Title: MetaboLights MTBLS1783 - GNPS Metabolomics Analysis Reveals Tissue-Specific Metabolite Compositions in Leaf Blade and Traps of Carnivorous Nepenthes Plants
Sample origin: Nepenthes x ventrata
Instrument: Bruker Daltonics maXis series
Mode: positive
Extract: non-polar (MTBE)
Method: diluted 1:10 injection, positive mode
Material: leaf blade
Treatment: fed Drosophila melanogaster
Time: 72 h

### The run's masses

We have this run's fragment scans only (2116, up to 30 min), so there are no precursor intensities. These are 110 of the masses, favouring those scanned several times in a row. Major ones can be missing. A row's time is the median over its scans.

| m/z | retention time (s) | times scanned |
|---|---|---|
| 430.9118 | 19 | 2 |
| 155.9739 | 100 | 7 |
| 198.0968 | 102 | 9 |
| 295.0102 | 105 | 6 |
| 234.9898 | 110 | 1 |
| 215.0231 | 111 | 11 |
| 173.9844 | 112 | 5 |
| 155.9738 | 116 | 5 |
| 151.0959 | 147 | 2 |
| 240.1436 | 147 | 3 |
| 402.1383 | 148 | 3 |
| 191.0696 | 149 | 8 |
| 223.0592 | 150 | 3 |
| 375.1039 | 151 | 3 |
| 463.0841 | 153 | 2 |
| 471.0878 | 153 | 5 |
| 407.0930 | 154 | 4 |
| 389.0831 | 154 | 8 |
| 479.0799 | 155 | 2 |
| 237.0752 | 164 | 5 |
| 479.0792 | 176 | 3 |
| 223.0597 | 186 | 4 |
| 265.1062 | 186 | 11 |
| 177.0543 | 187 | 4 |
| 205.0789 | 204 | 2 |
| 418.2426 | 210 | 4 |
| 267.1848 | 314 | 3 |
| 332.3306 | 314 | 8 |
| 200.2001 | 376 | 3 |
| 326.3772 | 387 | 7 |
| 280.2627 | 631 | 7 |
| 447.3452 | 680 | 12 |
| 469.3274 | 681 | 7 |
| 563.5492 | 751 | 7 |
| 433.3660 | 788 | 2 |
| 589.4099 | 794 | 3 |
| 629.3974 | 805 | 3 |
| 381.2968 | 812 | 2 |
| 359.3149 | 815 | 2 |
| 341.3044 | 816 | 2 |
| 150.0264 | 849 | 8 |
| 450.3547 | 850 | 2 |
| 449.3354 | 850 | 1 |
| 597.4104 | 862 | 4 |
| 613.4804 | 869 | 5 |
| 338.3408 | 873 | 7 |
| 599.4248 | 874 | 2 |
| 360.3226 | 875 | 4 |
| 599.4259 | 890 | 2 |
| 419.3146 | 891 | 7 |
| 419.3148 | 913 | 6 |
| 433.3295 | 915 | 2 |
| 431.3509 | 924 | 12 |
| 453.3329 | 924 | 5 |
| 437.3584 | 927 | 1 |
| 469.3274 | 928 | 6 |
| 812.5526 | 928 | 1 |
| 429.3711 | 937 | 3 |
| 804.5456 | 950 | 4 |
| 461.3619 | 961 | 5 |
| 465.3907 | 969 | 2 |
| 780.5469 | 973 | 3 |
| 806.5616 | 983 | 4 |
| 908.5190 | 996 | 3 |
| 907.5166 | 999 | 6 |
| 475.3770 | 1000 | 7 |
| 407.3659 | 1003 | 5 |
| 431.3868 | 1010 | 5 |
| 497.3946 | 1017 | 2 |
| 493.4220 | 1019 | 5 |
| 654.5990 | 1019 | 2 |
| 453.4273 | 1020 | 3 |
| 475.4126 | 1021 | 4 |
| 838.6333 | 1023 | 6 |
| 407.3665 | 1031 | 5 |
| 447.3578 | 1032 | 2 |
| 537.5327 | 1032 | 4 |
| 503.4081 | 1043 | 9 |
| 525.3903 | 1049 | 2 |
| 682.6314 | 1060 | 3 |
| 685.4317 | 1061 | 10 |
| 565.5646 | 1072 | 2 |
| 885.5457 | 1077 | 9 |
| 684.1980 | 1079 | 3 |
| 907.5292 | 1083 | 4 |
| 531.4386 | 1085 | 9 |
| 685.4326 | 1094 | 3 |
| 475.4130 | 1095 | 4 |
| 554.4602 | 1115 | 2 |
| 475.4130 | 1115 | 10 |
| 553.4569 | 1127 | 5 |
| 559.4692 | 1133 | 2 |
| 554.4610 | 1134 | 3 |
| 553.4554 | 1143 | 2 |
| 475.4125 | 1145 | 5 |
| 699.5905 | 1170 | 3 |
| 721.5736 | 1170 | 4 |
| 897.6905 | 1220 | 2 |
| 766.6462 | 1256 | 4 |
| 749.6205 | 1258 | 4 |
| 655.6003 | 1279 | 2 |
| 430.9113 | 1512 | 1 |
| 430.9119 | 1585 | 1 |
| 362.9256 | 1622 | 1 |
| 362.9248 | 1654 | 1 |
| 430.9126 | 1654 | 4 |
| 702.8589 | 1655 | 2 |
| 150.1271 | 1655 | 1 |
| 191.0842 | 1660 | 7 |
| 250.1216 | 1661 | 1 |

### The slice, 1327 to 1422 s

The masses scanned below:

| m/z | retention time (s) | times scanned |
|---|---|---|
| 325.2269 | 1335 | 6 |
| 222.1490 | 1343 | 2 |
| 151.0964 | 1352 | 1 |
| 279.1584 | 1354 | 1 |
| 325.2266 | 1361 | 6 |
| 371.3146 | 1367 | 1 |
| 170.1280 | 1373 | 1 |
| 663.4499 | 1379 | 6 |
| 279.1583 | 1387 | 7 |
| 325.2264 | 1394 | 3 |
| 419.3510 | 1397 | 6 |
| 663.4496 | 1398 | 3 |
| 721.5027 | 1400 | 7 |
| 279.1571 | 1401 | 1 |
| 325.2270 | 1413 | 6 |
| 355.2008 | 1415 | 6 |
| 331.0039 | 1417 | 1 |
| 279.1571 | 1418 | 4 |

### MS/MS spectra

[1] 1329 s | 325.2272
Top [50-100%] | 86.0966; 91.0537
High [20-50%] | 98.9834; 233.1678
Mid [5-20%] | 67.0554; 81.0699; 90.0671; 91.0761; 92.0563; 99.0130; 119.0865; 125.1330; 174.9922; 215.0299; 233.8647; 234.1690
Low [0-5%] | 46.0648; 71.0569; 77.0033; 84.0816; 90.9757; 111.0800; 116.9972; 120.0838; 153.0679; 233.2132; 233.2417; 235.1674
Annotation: Likely Denatonium, CC[N+](CC)(CC(=O)Nc1c(C)cccc1C)Cc1ccccc1 (C21H29N2O, [M]+). Estimated probability 0.86. Class: Carboxylic acids and derivatives.
Ranked candidates for C21H29N2O [M]+:
- Denatonium, CC[N+](CC)(CC(=O)Nc1c(C)cccc1C)Cc1ccccc1: 0.86
- other: 0.14
Fragment ions:
- m/z 46.0648 C2H8N+
- m/z 81.0699 C6H9+
- m/z 86.0966 C5H12N+
- m/z 91.0537 C7H7+ benzyl/tropylium
- m/z 111.0800 C7H11O+
- m/z 119.0865 C9H11+
- m/z 125.1330 C9H17+

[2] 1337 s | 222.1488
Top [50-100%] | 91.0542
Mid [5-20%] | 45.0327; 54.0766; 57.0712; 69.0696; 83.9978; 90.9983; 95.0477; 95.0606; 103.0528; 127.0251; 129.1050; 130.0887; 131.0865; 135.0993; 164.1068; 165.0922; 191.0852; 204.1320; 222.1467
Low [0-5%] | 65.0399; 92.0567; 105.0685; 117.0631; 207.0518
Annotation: Tentative composition C13H20NO2+. Estimated probability 0.85.
Fragment ions:
- m/z 45.0327 C2H5O+ (loss of C11H15NO)
- m/z 69.0696 C5H9+ (loss of C8H11NO2)
- m/z 91.0542 C7H7+ (loss of C6H13NO2)
- m/z 105.0685 C8H9+ (loss of C5H11NO2)
- m/z 131.0865 C10H11+ (loss of C3H9NO2)
- m/z 164.1068 C10H14NO+ (loss of C3H6O)
- m/z 222.1467 C13H20NO2+ (precursor)

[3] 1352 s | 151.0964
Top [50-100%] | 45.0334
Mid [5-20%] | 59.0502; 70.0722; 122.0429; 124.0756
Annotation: C6H15O4+; most likely C6H14O4 as [M+H]+. No structure assigned. Estimated probability 0.84.
Ranked candidates for C6H14O4 [M+H]+:
- 2-(1-hydroxypropoxy)propane-1,3-diol, CCC(O)OC(CO)CO: 0.14
- hexane-1,2,3,6-tetrol, OCCCC(O)C(O)CO: 0.04
- other: 0.82
Fragment ions:
- m/z 45.0334 C2H5O+ (loss of C4H10O3)
- m/z 59.0502 C3H7O+ (loss of C3H8O3)

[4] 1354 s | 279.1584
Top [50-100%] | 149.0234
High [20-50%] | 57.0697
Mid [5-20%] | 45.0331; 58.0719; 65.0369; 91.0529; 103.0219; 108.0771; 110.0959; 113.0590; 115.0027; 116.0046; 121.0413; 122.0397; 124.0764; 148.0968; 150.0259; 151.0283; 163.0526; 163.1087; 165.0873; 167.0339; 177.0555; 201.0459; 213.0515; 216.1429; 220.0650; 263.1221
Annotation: C16H23O4+; most likely C16H22O4 as [M+H]+. No structure assigned. Estimated probability 0.84.
Fragment ions:
- m/z 45.0331 C2H5O+
- m/z 57.0697 C4H9+
- m/z 91.0529 C7H7+ (loss of C9H16O4)
- m/z 113.0590 C6H9O2+ (loss of C10H14O2)
- m/z 115.0027 C4H3O4+ (loss of C12H20)
- m/z 149.0234 C8H5O3+ (loss of C8H18O)
- m/z 167.0339 C8H7O4+ (loss of C8H16)
- m/z 177.0555 C10H9O3+ (loss of C6H14O)

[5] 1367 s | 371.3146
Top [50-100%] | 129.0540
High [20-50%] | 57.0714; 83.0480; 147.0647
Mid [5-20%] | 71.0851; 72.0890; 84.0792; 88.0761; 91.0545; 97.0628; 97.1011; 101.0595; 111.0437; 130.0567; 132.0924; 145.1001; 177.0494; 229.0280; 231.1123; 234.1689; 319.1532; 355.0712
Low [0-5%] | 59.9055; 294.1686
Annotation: Likely Di(2-ethylhexyl) adipate, CCCCC(CC)COC(=O)CCCCC(=O)OCC(CC)CCCC (C22H42O4, [M+H]+). Estimated probability 0.82. Class: Fatty Acyls.
Ranked candidates for C22H42O4 [M+H]+:
- Di(2-ethylhexyl) adipate, CCCCC(CC)COC(=O)CCCCC(=O)OCC(CC)CCCC: 0.82
- other: 0.18
Fragment ions:
- m/z 71.0851 C5H11+
- m/z 83.0480 C5H7O+
- m/z 91.0545 C7H7+
- m/z 97.1011 C7H13+
- m/z 101.0595 C5H9O2+
- m/z 111.0437 C6H7O2+
- m/z 129.0540 C6H9O3+
- m/z 145.1001 C11H13+
- m/z 147.0647 C6H11O4+

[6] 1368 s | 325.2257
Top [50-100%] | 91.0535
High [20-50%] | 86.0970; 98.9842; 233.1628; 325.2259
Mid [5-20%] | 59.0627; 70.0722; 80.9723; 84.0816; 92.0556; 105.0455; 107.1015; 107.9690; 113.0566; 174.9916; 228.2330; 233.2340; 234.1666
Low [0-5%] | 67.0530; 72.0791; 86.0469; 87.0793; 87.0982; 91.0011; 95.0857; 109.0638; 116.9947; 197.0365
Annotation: Likely Denatonium, CC[N+](CC)(CC(=O)Nc1c(C)cccc1C)Cc1ccccc1 (C21H29N2O, [M]+). Estimated probability 0.85.
Ranked candidates for C21H29N2O [M]+:
- Denatonium, CC[N+](CC)(CC(=O)Nc1c(C)cccc1C)Cc1ccccc1: 0.85
- other: 0.15
Fragment ions:
- m/z 67.0530 C5H7+
- m/z 84.0816 C5H10N+
- m/z 86.0970 C5H12N+
- m/z 87.0793 C5H11O+
- m/z 91.0535 C7H7+ benzyl/tropylium
- m/z 95.0857 C7H11+
- m/z 105.0455 C6H5N2+
- m/z 109.0638 C7H9O+
- m/z 233.1628 C14H21N2O+ (loss of C7H8)
- m/z 325.2259 C21H29N2O+ (precursor)

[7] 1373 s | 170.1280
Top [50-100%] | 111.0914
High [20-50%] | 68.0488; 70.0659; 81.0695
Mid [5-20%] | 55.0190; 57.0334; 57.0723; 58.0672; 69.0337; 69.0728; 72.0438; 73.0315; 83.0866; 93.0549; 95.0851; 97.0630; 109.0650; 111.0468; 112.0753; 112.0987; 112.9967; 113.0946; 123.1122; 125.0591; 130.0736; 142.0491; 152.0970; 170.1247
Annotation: C8H16N3O+; most likely C8H15N3O as [M+H]+. No structure assigned. Estimated probability 0.83.
Fragment ions:
- m/z 57.0334 C3H5O+ (loss of C5H11N3)
- m/z 68.0488 C4H6N+ (loss of C4H10N2O)
- m/z 69.0337 C4H5O+ (loss of C4H11N3)
- m/z 70.0659 C4H8N+ (loss of C4H8N2O)
- m/z 72.0438 C3H6NO+ (loss of C5H10N2)
- m/z 81.0695 C6H9+ (loss of C2H7N3O)
- m/z 83.0866 C6H11+ (loss of C2H5N3O)
- m/z 95.0851 C7H11+ (loss of CH5N3O)
- m/z 109.0650 C7H9O+ (loss of CH7N3)
- m/z 111.0914 C6H11N2+ (loss of C2H5NO)
- m/z 112.0753 C6H10NO+ (loss of C2H6N2)

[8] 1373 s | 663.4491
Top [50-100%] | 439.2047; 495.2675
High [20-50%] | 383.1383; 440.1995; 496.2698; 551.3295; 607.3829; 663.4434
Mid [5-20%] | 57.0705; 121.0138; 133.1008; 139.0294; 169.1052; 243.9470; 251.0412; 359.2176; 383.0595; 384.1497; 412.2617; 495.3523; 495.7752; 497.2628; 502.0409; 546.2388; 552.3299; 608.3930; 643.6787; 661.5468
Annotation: Likely Tris(2,4-di-tert-butylphenyl)phosphate, CC(C)(C)c1ccc(OP(=O)(Oc2ccc(C(C)(C)C)cc2C(C)(C)C)Oc2ccc(C(C)(C)C)cc2C(C)(C)C)c(C(C)(C)C)c1 or a close isomer (C42H63O4P, [M+H]+). Estimated probability 0.75.
Ranked candidates for C42H63O4P [M+H]+:
- Tris(2,4-di-tert-butylphenyl)phosphate, CC(C)(C)c1ccc(OP(=O)(Oc2ccc(C(C)(C)C)cc2C(C)(C)C)Oc2ccc(C(C)(C)C)cc2C(C)(C)C)c(C(C)(C)C)c1: 0.43
- tris(2,3-ditert-butylphenyl) phosphate, CC(C)(C)c1cccc(OP(=O)(Oc2cccc(C(C)(C)C)c2C(C)(C)C)Oc2cccc(C(C)(C)C)c2C(C)(C)C)c1C(C)(C)C: 0.05
- tris(2,6-ditert-butylphenyl) phosphate, CC(C)(C)c1cccc(C(C)(C)C)c1OP(=O)(Oc1c(C(C)(C)C)cccc1C(C)(C)C)Oc1c(C(C)(C)C)cccc1C(C)(C)C: 0.05
- tris(2,5-ditert-butylphenyl) phosphate, CC(C)(C)c1ccc(C(C)(C)C)c(OP(=O)(Oc2cc(C(C)(C)C)ccc2C(C)(C)C)Oc2cc(C(C)(C)C)ccc2C(C)(C)C)c1: 0.05
- other: 0.42
Fragment ions:
- m/z 57.0705 C4H9+
- m/z 133.1008 C10H13+
- m/z 383.1383 C22H24O4P+
- m/z 439.2047 C26H32O4P+
- m/z 495.2675 C30H40O4P+ (loss of C12H24)
- m/z 551.3295 C34H48O4P+ (loss of C8H16)

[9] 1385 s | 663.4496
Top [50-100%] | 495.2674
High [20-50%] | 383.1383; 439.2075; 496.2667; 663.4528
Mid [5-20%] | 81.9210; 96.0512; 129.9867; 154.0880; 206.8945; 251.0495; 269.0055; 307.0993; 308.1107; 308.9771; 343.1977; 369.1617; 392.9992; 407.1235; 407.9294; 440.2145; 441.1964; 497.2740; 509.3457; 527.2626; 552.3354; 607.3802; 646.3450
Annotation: C42H64O4P+; most likely C42H63O4P as [M+H]+. No structure assigned. Estimated probability 0.92. Class: Organic phosphoric acids and derivatives.
Ranked candidates for C42H63O4P [M+H]+:
- Tris(2,4-di-tert-butylphenyl)phosphate, CC(C)(C)c1ccc(OP(=O)(Oc2ccc(C(C)(C)C)cc2C(C)(C)C)Oc2ccc(C(C)(C)C)cc2C(C)(C)C)c(C(C)(C)C)c1: 0.22
- tris(2,6-ditert-butylphenyl) phosphate, CC(C)(C)c1cccc(C(C)(C)C)c1OP(=O)(Oc1c(C(C)(C)C)cccc1C(C)(C)C)Oc1c(C(C)(C)C)cccc1C(C)(C)C: 0.04
- tris(2,3-ditert-butylphenyl) phosphate, CC(C)(C)c1cccc(OP(=O)(Oc2cccc(C(C)(C)C)c2C(C)(C)C)Oc2cccc(C(C)(C)C)c2C(C)(C)C)c1C(C)(C)C: 0.03
- tris(2,5-ditert-butylphenyl) phosphate, CC(C)(C)c1ccc(C(C)(C)C)c(OP(=O)(Oc2cc(C(C)(C)C)ccc2C(C)(C)C)Oc2cc(C(C)(C)C)ccc2C(C)(C)C)c1: 0.03
- other: 0.68
Fragment ions:
- m/z 369.1617 C22H26O3P+
- m/z 383.1383 C22H24O4P+
- m/z 495.2674 C30H40O4P+ (loss of C12H24)
- m/z 552.3354 C34H49O4P+•
- m/z 663.4528 C42H64O4P+ (precursor)

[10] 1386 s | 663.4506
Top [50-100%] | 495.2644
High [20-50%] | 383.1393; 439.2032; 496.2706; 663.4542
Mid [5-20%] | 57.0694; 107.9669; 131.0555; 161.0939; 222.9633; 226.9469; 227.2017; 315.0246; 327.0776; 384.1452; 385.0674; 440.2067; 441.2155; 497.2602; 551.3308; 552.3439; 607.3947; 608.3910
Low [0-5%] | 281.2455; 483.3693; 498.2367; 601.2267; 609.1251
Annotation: Formula C42H63O4P, ion [M+H]+. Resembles Tris(2,4-di-tert-butylphenyl)phosphate (CC(C)(C)c1ccc(OP(=O)(Oc2ccc(C(C)(C)C)cc2C(C)(C)C)Oc2ccc(C(C)(C)C)cc2C(C)(C)C)c(C(C)(C)C)c1) but not peak for peak; possibly an isomer.
Fragment ions:
- m/z 383.1393 C22H24O4P+
- m/z 439.2032 C26H32O4P+
- m/z 441.2155 C26H34O4P+
- m/z 495.2644 C30H40O4P+ (loss of C12H24)
- m/z 551.3308 C34H48O4P+ (loss of C8H16)
- m/z 607.3947 C38H56O4P+ (loss of C4H8)
- m/z 663.4542 C42H64O4P+ (precursor)

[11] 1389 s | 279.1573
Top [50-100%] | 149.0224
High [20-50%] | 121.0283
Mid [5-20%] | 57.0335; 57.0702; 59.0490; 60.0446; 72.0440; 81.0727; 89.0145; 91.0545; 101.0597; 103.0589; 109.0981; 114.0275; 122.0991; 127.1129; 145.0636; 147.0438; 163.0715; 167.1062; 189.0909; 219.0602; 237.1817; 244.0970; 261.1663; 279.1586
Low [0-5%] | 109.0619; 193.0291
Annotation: C16H23O4+; most likely C16H22O4 as [M+H]+. No structure assigned. Estimated probability 0.91. Class: Benzene and substituted derivatives.
Ranked candidates for C16H22O4 [M+H]+:
- Dibutyl phthalate, CCCCOC(=O)c1ccccc1C(=O)OCCCC: 0.11
- Diisobutyl phthalate, CC(C)COC(=O)c1ccccc1C(=O)OCC(C)C: 0.07
- Octyl hydrogen phthalate, CCCCCCCCOC(=O)c1ccccc1C(=O)O: 0.06
- other: 0.76
Fragment ions:
- m/z 57.0335 C3H5O+
- m/z 57.0702 C4H9+
- m/z 59.0490 C3H7O+
- m/z 91.0545 C7H7+ (loss of C9H16O4)
- m/z 101.0597 C5H9O2+ (loss of C11H14O2)
- m/z 121.0283 C7H5O2+ (loss of C9H18O2)
- m/z 145.0636 C10H9O+ (loss of C6H14O3)
- m/z 147.0438 C9H7O2+ (loss of C7H16O2)
- m/z 149.0224 C8H5O3+ (loss of C8H18O)
- m/z 167.1062 C10H15O2+ (loss of C6H8O2)
- m/z 189.0909 C12H13O2+ (loss of C4H10O2)
- m/z 279.1586 C16H23O4+ (precursor)

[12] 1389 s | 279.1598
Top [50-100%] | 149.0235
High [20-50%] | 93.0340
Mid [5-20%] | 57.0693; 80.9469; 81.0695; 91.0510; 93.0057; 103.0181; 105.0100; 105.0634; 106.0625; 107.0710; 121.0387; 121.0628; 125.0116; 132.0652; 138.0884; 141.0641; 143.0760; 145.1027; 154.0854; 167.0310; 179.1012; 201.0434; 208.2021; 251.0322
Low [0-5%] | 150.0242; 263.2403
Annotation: C16H23O4+; most likely C16H22O4 as [M+H]+. No structure assigned. Estimated probability 0.90. Class: Benzene and substituted derivatives.
Ranked candidates for C16H22O4 [M+H]+:
- Octyl hydrogen phthalate, CCCCCCCCOC(=O)c1ccccc1C(=O)O: 0.08
- Diisobutyl phthalate, CC(C)COC(=O)c1ccccc1C(=O)OCC(C)C: 0.05
- Dibutyl phthalate, CCCCOC(=O)c1ccccc1C(=O)OCCCC: 0.03
- other: 0.84
Fragment ions:
- m/z 57.0693 C4H9+
- m/z 81.0695 C6H9+ (loss of C10H14O4)
- m/z 93.0340 C6H5O+ (loss of C10H18O3)
- m/z 107.0710 C4H11O3+ (loss of C12H12O)
- m/z 149.0235 C8H5O3+ (loss of C8H18O)

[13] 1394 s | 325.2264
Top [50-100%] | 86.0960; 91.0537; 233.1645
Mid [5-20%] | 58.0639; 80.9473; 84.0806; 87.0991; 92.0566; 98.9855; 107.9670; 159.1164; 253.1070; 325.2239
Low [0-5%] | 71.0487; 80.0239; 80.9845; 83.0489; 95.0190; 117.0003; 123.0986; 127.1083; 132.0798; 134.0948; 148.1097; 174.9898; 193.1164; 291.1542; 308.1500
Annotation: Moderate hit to Denatonium, CC[N+](CC)(CC(=O)Nc1c(C)cccc1C)Cc1ccccc1; C21H29N2O as [M]+. The formula is firmer than the structure.
Fragment ions:
- m/z 58.0639 C3H8N+
- m/z 84.0806 C5H10N+
- m/z 86.0960 C5H12N+
- m/z 91.0537 C7H7+
- m/z 233.1645 C14H21N2O+ (loss of C7H8)
- m/z 325.2239 C21H29N2O+ (precursor)

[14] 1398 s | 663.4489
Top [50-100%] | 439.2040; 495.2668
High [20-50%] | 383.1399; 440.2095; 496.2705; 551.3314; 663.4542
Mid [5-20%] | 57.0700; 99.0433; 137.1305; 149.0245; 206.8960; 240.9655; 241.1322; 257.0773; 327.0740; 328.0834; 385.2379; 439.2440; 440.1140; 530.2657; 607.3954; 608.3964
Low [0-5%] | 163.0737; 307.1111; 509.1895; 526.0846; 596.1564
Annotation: Formula C42H63O4P, ion [M+H]+. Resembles Tris(2,4-di-tert-butylphenyl)phosphate (O(c1ccc(C(C)(C)C)cc1C(C)(C)C)P(=O)(Oc1ccc(C(C)(C)C)cc1C(C)(C)C)Oc1ccc(C(C)(C)C)cc1C(C)(C)C) but not peak for peak; possibly an isomer.
Fragment ions:
- m/z 383.1399 C22H24O4P+
- m/z 439.2040 C26H32O4P+
- m/z 440.2095 C26H33O4P+•
- m/z 495.2668 C30H40O4P+ (loss of C12H24)
- m/z 551.3314 C34H48O4P+ (loss of C8H16)
- m/z 608.3964 C38H57O4P+•
- m/z 663.4542 C42H64O4P+ (precursor)

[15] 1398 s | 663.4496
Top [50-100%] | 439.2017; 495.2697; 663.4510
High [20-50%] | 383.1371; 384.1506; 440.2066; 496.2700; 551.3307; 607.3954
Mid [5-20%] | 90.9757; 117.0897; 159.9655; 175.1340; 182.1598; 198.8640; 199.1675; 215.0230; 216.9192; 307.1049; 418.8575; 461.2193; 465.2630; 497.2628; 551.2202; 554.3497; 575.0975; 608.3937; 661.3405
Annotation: The ion is C42H64O4P+. This scan alone may not settle the call.

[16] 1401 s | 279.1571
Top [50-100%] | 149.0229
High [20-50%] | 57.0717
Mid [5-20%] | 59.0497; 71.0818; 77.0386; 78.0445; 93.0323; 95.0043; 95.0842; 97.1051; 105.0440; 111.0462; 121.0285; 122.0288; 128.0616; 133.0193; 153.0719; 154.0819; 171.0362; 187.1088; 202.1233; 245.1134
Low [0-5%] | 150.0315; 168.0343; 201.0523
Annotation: C16H23O4+; most likely C16H22O4 as [M+H]+. No structure assigned. Estimated probability 0.95.
Ranked candidates for C16H22O4 [M+H]+:
- Octyl hydrogen phthalate, CCCCCCCCOC(=O)c1ccccc1C(=O)O: 0.25
- Diisobutyl phthalate, CC(C)COC(=O)c1ccccc1C(=O)OCC(C)C: 0.07
- Dibutyl phthalate, CCCCOC(=O)c1ccccc1C(=O)OCCCC: 0.05
- 2-(2-methylheptoxycarbonyl)benzoic acid, CCCCCC(C)COC(=O)c1ccccc1C(=O)O: 0.04
- other: 0.59
Fragment ions:
- m/z 59.0497 C3H7O+
- m/z 77.0386 C6H5+
- m/z 93.0323 C6H5O+ (loss of C10H18O3)
- m/z 95.0842 C7H11+ (loss of C9H12O4)
- m/z 121.0285 C7H5O2+ (loss of C9H18O2)
- m/z 149.0229 C8H5O3+ (loss of C8H18O)

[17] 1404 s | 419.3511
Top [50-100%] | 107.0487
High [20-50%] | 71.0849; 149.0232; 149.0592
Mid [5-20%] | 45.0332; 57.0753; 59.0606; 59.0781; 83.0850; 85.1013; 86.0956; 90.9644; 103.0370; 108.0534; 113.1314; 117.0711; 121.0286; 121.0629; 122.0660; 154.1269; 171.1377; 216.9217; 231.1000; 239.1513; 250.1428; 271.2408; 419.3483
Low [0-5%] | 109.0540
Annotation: Tentative composition C27H47O3+. Estimated probability 0.83.
Ranked candidates for C27H46O3 [M+H]+:
- 21-(4-hydroxyphenyl)henicosanoic acid, O=C(O)CCCCCCCCCCCCCCCCCCCCc1ccc(O)cc1: 0.14
- octadecyl 3-(4-hydroxyphenyl)propanoate, CCCCCCCCCCCCCCCCCCOC(=O)CCc1ccc(O)cc1: 0.05
- 3-(4-octadecoxyphenyl)propanoic acid, CCCCCCCCCCCCCCCCCCOc1ccc(CCC(=O)O)cc1: 0.03
- other: 0.78
Fragment ions:
- m/z 45.0332 C2H5O+
- m/z 71.0849 C5H11+
- m/z 83.0850 C6H11+
- m/z 85.1013 C6H13+
- m/z 107.0487 C7H7O+
- m/z 113.1314 C8H17+
- m/z 121.0286 C7H5O2+
- m/z 149.0592 C9H9O2+
- m/z 171.1377 C10H19O2+
- m/z 271.2408 C20H31+ (loss of C7H16O3)
- m/z 419.3483 C27H47O3+ (precursor)

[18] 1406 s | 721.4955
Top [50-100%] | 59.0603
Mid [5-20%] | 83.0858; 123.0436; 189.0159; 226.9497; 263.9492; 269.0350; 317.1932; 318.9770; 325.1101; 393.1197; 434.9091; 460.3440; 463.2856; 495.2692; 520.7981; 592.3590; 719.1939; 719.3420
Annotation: Small ions: 83.0858 C6H11+, 59.0603 C2H7N2+.

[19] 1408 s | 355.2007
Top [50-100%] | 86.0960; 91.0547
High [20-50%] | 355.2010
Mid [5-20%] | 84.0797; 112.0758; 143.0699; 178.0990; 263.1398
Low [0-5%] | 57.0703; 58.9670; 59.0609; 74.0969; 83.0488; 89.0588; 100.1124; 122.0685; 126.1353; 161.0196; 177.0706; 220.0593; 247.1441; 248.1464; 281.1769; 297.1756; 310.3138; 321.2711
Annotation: Tentative composition C21H27N2O3+. This scan alone may not settle the call. Estimated probability 0.89.
Fragment ions:
- m/z 57.0703 C4H9+
- m/z 83.0488 C5H7O+
- m/z 84.0797 C5H10N+
- m/z 86.0960 C5H12N+
- m/z 91.0547 C7H7+
- m/z 100.1124 C6H14N+
- m/z 112.0758 C6H10NO+
- m/z 143.0699 C7H11O3+
- m/z 247.1441 C14H19N2O2+ (loss of C7H8O)
- m/z 263.1398 C14H19N2O3+ (loss of C7H8)
- m/z 355.2010 C21H27N2O3+ (precursor)

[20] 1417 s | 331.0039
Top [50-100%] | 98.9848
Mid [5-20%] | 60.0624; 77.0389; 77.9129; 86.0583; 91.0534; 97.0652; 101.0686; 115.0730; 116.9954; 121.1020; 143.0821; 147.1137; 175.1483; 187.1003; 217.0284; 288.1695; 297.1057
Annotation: Small ions: 121.1020 C9H13+, 97.0652 C6H9O+, 77.0389 C6H5+.

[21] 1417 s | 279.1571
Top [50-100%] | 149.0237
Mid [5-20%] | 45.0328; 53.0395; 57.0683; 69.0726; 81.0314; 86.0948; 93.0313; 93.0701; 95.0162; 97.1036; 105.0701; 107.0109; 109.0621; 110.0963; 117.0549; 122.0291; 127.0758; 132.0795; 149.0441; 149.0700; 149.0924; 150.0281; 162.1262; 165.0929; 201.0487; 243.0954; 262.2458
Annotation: C16H23O4+; most likely C16H22O4 as [M+H]+. No structure assigned. Estimated probability 0.90.
Ranked candidates for C16H22O4 [M+H]+:
- Octyl hydrogen phthalate, CCCCCCCCOC(=O)c1ccccc1C(=O)O: 0.10
- Dibutyl phthalate, CCCCOC(=O)c1ccccc1C(=O)OCCCC: 0.06
- Diisobutyl phthalate, CC(C)COC(=O)c1ccccc1C(=O)OCC(C)C: 0.04
- other: 0.80
Fragment ions:
- m/z 45.0328 C2H5O+
- m/z 53.0395 C4H5+
- m/z 93.0701 C7H9+ (loss of C9H14O4)
- m/z 105.0701 C8H9+ (loss of C8H14O4)
- m/z 117.0549 C5H9O3+ (loss of C11H14O)
- m/z 127.0758 C7H11O2+ (loss of C9H12O2)
- m/z 149.0237 C8H5O3+ (loss of C8H18O)

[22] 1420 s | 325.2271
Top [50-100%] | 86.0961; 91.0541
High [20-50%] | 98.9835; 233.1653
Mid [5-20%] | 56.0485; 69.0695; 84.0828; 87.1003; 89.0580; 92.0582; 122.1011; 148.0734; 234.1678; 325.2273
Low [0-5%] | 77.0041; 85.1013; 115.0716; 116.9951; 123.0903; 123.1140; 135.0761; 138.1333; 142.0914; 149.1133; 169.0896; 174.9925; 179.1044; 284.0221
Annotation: Likely Denatonium, CC[N+](CC)(CC(=O)Nc1c(C)cccc1C)Cc1ccccc1 (C21H29N2O, [M]+). Estimated probability 0.86.
Ranked candidates for C21H29N2O [M]+:
- Denatonium, CC[N+](CC)(CC(=O)Nc1c(C)cccc1C)Cc1ccccc1: 0.86
- other: 0.14
Fragment ions:
- m/z 56.0485 C3H6N+
- m/z 69.0695 C5H9+
- m/z 85.1013 C6H13+
- m/z 86.0961 C5H12N+
- m/z 91.0541 C7H7+ benzyl/tropylium
- m/z 233.1653 C14H21N2O+ (loss of C7H8)
- m/z 325.2273 C21H29N2O+ (precursor)

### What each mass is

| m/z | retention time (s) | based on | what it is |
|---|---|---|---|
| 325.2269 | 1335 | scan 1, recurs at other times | likely Denatonium, C21H29N2O [M]+, usually a lab contaminant (perhaps background, or a peak's tail) |
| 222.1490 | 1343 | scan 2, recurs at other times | tentatively C13H20NO2+ (perhaps background, or a peak's tail) |
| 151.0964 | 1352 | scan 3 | probably C6H14O4 [M+H]+ |
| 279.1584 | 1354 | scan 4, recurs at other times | probably C16H22O4 [M+H]+ (perhaps background, or a peak's tail) |
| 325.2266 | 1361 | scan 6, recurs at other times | likely Denatonium, C21H29N2O [M]+, usually a lab contaminant (perhaps background, or a peak's tail) |
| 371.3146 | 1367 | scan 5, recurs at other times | likely Di(2-ethylhexyl) adipate, C22H42O4 [M+H]+, usually a lab contaminant (perhaps background, or a peak's tail) |
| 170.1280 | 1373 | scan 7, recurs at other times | probably C8H15N3O [M+H]+ (perhaps background, or a peak's tail) |
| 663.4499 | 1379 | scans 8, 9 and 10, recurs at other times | likely Tris(2,4-di-tert-butylphenyl)phosphate or an isomer, C42H63O4P [M+H]+, usually a lab contaminant (perhaps background, or a peak's tail) |
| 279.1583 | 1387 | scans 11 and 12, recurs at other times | probably C16H22O4 [M+H]+ (perhaps background, or a peak's tail) |
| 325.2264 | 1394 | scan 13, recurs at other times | tentatively Denatonium or an isomer, C21H29N2O [M]+, usually a lab contaminant (perhaps background, or a peak's tail) |
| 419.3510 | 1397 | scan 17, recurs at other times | tentatively C27H47O3+ (perhaps background, or a peak's tail) |
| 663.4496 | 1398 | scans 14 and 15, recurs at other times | tentatively Tris(2,4-di-tert-butylphenyl)phosphate or an isomer, C42H63O4P [M+H]+, usually a lab contaminant (perhaps background, or a peak's tail) |
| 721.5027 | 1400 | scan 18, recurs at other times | unknown (perhaps background, or a peak's tail) |
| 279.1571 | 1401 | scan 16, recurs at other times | probably C16H22O4 [M+H]+ (perhaps background, or a peak's tail) |
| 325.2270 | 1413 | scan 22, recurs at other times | likely Denatonium, C21H29N2O [M]+, usually a lab contaminant (perhaps background, or a peak's tail) |
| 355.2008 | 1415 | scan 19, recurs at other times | tentatively C21H27N2O3+ (perhaps background, or a peak's tail) |
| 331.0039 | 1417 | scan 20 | unknown |
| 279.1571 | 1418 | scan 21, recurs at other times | probably C16H22O4 [M+H]+ (perhaps background, or a peak's tail) |